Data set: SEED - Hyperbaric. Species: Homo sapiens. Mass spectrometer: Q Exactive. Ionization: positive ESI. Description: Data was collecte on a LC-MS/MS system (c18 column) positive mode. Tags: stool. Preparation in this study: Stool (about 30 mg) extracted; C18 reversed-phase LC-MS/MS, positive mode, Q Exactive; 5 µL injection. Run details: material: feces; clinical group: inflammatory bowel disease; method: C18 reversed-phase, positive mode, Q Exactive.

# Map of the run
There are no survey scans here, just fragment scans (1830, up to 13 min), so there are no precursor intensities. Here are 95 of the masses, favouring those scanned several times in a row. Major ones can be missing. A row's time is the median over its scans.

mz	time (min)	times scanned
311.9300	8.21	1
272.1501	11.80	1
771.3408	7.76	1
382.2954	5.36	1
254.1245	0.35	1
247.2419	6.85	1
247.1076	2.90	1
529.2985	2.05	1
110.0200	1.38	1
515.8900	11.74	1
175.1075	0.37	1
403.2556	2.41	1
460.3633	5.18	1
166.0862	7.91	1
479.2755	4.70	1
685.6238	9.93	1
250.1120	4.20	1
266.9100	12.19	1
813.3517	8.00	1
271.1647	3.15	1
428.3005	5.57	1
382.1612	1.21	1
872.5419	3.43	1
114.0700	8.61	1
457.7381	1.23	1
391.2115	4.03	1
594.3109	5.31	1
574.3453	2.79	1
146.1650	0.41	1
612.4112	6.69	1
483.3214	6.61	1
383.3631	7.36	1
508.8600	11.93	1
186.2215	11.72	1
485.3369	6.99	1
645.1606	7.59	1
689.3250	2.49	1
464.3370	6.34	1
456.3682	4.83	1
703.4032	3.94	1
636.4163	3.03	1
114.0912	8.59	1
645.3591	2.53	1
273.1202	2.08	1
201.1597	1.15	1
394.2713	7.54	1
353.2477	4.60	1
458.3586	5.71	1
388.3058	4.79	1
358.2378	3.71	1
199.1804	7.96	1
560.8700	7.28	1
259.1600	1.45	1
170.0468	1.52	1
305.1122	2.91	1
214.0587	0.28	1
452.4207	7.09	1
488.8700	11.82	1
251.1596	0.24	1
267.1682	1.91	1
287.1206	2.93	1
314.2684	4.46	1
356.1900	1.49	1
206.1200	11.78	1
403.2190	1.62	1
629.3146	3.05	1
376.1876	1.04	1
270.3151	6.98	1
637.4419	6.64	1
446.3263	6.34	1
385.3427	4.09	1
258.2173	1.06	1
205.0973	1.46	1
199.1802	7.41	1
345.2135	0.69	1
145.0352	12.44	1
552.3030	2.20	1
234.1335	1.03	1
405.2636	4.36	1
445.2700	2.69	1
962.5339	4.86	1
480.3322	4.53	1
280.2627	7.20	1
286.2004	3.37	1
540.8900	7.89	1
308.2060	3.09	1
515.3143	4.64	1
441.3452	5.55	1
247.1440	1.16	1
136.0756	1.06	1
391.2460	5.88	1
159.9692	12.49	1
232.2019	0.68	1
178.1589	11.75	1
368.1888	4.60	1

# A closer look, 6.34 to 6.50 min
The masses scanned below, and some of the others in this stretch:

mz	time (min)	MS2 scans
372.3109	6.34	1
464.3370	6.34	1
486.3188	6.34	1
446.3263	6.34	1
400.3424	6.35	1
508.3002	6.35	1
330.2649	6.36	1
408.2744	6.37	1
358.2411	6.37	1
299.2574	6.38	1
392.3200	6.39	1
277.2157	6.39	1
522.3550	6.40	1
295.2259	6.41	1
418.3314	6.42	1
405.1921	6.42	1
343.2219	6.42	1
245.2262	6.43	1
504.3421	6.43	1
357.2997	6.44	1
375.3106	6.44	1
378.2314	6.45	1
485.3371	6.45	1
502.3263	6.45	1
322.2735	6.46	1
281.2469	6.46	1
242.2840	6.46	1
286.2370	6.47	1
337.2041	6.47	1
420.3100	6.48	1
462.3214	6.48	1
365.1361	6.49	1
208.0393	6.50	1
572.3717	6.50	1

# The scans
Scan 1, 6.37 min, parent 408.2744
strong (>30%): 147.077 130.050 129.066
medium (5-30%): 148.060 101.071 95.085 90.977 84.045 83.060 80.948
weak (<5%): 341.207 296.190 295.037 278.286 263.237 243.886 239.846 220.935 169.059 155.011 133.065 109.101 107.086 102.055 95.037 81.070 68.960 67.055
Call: Assigned ions: 130.050 C5H8NO3+, 95.085 C7H11+, 84.045 C4H6NO+. Tentatively the lipid FA 18:3 amide of glutamic acid (C23H37NO5, [M+H]+). Estimated probability 0.50.

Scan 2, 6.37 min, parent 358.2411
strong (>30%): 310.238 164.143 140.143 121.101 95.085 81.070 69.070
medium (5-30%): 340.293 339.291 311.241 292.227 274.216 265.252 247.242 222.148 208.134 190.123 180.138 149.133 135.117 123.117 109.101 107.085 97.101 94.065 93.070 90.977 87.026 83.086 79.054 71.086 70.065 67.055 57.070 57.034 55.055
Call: Assigned product ions: 310.238 C18H32NO3+, 140.143 C9H18N+, 95.085 C7H11+. Ion formula probably C19H36NO3S+. Estimated probability 0.75.

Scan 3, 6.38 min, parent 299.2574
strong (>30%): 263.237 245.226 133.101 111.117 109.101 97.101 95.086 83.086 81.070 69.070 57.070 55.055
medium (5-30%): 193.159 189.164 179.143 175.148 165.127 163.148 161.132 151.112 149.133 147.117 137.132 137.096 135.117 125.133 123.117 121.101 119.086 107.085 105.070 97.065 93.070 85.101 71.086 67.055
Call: Assigned product ions: 111.117 C8H15+, 97.101 C7H13+, 95.086 C7H11+, 83.086 C6H11+, 81.070 C6H9+, 69.070 C5H9+. The ion is C18H35O3+. Estimated probability 1.00.

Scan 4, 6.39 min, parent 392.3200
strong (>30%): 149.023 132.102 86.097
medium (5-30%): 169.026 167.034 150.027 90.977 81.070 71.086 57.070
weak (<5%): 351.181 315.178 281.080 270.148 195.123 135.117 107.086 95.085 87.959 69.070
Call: Small ions: 132.102 C6H14NO2+, 86.097 C5H12N+, 81.070 C6H9+, 71.086 C5H11+, 57.070 C4H9+. Often a marker: 86.097 (leucine or isoleucine immonium); isomers are possible. No confident formula. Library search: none.

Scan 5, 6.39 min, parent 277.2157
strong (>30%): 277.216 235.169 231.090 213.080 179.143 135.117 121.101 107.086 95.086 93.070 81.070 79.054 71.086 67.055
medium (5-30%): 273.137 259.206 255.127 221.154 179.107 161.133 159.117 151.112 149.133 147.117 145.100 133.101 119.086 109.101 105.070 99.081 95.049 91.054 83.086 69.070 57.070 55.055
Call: Assigned product ions: 179.143 C12H19O+, 135.117 C10H15+, 93.070 C7H9+, 81.070 C6H9+. The ion is C18H29O2+. Estimated probability 1.00.

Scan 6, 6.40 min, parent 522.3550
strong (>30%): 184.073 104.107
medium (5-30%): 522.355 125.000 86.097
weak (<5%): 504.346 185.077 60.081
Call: Fragments: 184.073 C5H15NO4P+, 104.107 C5H14NO+, 86.097 C5H12N+. lysophosphatidylcholine; LPC 18:1; C26H52NO7P; [M+H]+. The chain is known only by its carbons and double bonds.

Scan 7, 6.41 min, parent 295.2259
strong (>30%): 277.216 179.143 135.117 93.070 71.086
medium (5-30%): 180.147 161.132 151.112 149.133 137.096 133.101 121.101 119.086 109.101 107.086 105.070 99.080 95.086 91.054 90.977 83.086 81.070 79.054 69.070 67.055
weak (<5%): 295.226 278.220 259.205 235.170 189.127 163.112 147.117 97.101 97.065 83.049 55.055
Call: Peaks explained: 179.143 C12H19O+, 135.117 C10H15+, 71.086 C5H11+. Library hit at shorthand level: FA 18:3;O | C18H30O3 | [M+H]+.

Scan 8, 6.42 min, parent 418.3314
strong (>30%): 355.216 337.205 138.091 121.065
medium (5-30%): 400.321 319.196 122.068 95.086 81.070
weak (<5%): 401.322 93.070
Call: Assigned ions: 400.321 C26H42NO2+, 138.091 C8H12NO+, 121.065 C8H9O+, 95.086 C7H11+, 81.070 C6H9+. Likely formula C26H43NO3 ([M+H]+, ion C26H44NO3+). Estimated probability 0.95.

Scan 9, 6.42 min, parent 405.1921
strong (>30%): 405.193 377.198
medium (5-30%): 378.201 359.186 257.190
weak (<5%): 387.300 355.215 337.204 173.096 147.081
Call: Neutral losses: CO to 377.198. Candidate ion formulas, none certain: C23H25N4O3+, score 0.64. The first would be C23H24N4O3 as [M+H]+. Under C23H25N4O3+: fragments: 377.198 C22H25N4O2+, 359.186 C22H23N4O+, 173.096 C12H13O+. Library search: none.

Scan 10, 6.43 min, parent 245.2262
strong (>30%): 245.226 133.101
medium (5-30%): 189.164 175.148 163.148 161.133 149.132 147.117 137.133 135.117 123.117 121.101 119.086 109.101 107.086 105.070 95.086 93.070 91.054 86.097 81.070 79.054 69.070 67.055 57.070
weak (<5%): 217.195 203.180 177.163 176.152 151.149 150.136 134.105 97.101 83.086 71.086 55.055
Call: Fragments: 161.133 C12H17+, 147.117 C11H15+, 133.101 C10H13+. Level 4: C18H29+.

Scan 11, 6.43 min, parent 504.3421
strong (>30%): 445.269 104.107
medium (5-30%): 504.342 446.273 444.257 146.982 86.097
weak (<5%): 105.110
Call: Neutral losses: C3H9N to 445.269. Assigned product ions: 445.269 C21H43NaO6P+, 104.107 C5H14NO+, 86.097 C5H12N+. Tentatively the lipid LPC O-16:0 (C24H52NO6P, [M+Na]+). Estimated probability 0.64.

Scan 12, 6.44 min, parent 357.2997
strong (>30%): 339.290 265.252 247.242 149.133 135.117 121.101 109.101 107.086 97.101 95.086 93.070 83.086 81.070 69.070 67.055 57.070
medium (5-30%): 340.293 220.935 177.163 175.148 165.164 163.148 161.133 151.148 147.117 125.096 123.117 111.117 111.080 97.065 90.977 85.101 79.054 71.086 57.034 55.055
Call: Peaks explained: 265.252 C18H33O+, 135.117 C10H15+, 121.101 C9H13+, 95.086 C7H11+. MG 18:1, C21H40O4, [M+H]+ (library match). Double-bond position and branching are not determined.

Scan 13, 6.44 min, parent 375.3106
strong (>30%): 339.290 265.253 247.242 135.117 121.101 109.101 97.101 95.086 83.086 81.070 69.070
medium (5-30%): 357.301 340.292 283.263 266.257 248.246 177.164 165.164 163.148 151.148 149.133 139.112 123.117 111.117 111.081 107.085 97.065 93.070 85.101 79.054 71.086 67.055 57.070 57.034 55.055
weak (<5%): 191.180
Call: Neutral losses: 2 H2O to 339.290. Assigned ions: 339.290 C21H39O3+, 265.253 C18H33O+, 247.242 C18H31+, 135.117 C10H15+, 121.101 C9H13+, 95.086 C7H11+. Likely the lipid MG 18:0;O (C21H42O5, [M+H]+). Estimated probability 0.87.

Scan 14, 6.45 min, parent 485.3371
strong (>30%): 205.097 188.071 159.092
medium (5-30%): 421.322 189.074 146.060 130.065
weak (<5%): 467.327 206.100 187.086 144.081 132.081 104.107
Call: Fragment formulas: 421.322 C28H41N2O+, 205.097 C11H13N2O2+, 188.071 C11H10NO2+, 159.092 C10H11N2+, 146.060 C9H8NO+, 130.065 C9H8N+. Level 3: related to the [M+H]+ ion of 3-hydroxyhexadecanoyl tryptophan, CCCCCCCCCCCCCC(O)CC(=O)NC(Cc1c[nH]c2ccccc12)C(=O)O, with +C2H2 (+26.0157 Da). That gives C29H44N2O4 ([M+H]+). Reads as C2H2 more (two carbons and a double bond).

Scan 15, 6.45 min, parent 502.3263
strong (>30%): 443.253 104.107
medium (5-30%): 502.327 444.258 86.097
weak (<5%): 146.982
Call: Neutral losses: C3H9N to 443.253. Assigned ions: 443.253 C21H41NaO6P+, 104.107 C5H14NO+, 86.097 C5H12N+. Likely formula C24H50NO6P ([M+Na]+, ion C24H50NNaO6P+). Estimated probability 1.00. Class: Glycerophospholipids.

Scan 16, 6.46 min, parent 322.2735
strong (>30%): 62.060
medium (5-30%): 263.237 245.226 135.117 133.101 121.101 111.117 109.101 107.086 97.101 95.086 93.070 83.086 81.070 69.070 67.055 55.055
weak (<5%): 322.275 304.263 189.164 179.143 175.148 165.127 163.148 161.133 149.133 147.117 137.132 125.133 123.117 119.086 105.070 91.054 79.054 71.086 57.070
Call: Assigned ions: 81.070 C6H9+, 62.060 C2H8NO+. Tentatively the lipid NAE 18:3 (C20H35NO2, [M+H]+). Estimated probability 0.95.

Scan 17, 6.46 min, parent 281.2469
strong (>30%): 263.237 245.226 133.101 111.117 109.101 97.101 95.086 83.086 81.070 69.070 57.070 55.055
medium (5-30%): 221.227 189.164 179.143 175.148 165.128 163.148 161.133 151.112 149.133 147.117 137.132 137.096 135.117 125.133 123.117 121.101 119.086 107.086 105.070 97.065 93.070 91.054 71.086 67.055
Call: Fragment formulas: 97.101 C7H13+, 69.070 C5H9+. The ion is C18H33O2+. Estimated probability 1.00.

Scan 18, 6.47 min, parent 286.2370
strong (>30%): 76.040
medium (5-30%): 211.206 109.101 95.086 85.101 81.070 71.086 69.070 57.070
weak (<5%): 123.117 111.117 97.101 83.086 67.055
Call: Fragments: 95.086 C7H11+, 76.040 C2H6NO2+, 71.086 C5H11+, 57.070 C4H9+. Putatively Gly-C14:0 (C16H31NO3, [M+H]+): C(CCCCC)CCCCCCCC(=O)NCC(=O)O Chain isomers are possible.

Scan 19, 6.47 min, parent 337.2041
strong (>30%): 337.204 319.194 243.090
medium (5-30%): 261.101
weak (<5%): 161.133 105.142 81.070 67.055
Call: Neutral losses: H2O to 319.194. Small ions: 81.070 C6H9+, 67.055 C5H7+. No confident formula. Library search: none.

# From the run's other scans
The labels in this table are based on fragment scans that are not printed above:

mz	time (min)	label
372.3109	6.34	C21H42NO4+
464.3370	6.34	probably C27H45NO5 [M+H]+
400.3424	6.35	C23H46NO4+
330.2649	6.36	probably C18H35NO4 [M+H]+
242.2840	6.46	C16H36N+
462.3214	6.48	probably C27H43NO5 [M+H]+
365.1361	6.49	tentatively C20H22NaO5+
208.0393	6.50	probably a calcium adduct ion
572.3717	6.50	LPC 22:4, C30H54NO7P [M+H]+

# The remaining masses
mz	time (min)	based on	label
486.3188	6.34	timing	probably [M+Na]+ of the molecule that gives 464.3370 (C27H45NO5)
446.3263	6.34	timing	probably [M+H-H2O]+ of the molecule that gives 464.3370 (C27H45NO5)
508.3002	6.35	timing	probably [M+2Na-H]+ of the molecule that gives 464.3370 (C27H45NO5)
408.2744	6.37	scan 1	tentatively FA 18:3 amide of glutamic acid, C23H37NO5 [M+H]+
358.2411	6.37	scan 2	tentatively C19H36NO3S+
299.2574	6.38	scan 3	C18H35O3+
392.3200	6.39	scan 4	not assigned
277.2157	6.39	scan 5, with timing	probably [M+H-H2O]+ of the molecule that gives 295.2259 (putatively FA 18:3;O)
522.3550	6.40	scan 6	LPC 18:1, C26H52NO7P [M+H]+
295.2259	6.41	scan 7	putatively FA 18:3;O, C18H30O3 [M+H]+
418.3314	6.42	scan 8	probably C26H43NO3 [M+H]+
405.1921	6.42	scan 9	not assigned
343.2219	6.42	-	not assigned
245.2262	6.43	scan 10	C18H29+
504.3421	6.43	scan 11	tentatively LPC O-16:0, C24H52NO6P [M+Na]+
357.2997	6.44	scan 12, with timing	putatively MG 18:1, C21H40O4 [M+H]+, though it may just be [M+H-H2O]+ of the molecule that gives 375.3106 (likely MG 18:0;O)
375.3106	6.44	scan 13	likely MG 18:0;O, C21H42O5 [M+H]+
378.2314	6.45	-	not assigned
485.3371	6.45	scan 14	probably C29H44N2O4 [M+H]+
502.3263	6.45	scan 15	probably C24H50NO6P [M+Na]+
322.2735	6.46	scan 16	tentatively NAE 18:3, C20H35NO2 [M+H]+
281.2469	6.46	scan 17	C18H33O2+
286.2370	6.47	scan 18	putatively Gly-C14:0 or an isomer, C16H31NO3 [M+H]+
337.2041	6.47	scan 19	not assigned
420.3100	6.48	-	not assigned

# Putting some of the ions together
- At 6.34 min, 4 masses probably come from one molecule, C27H45NO5: 464.3370 [M+H]+, 486.3188 [M+Na]+, 446.3263 [M+H-H2O]+ and 508.3002 [M+2Na-H]+.
- At 6.41 min, 2 masses probably come from one molecule, putatively FA 18:3;O (C18H30O3): 295.2259 [M+H]+ and 277.2157 [M+H-H2O]+.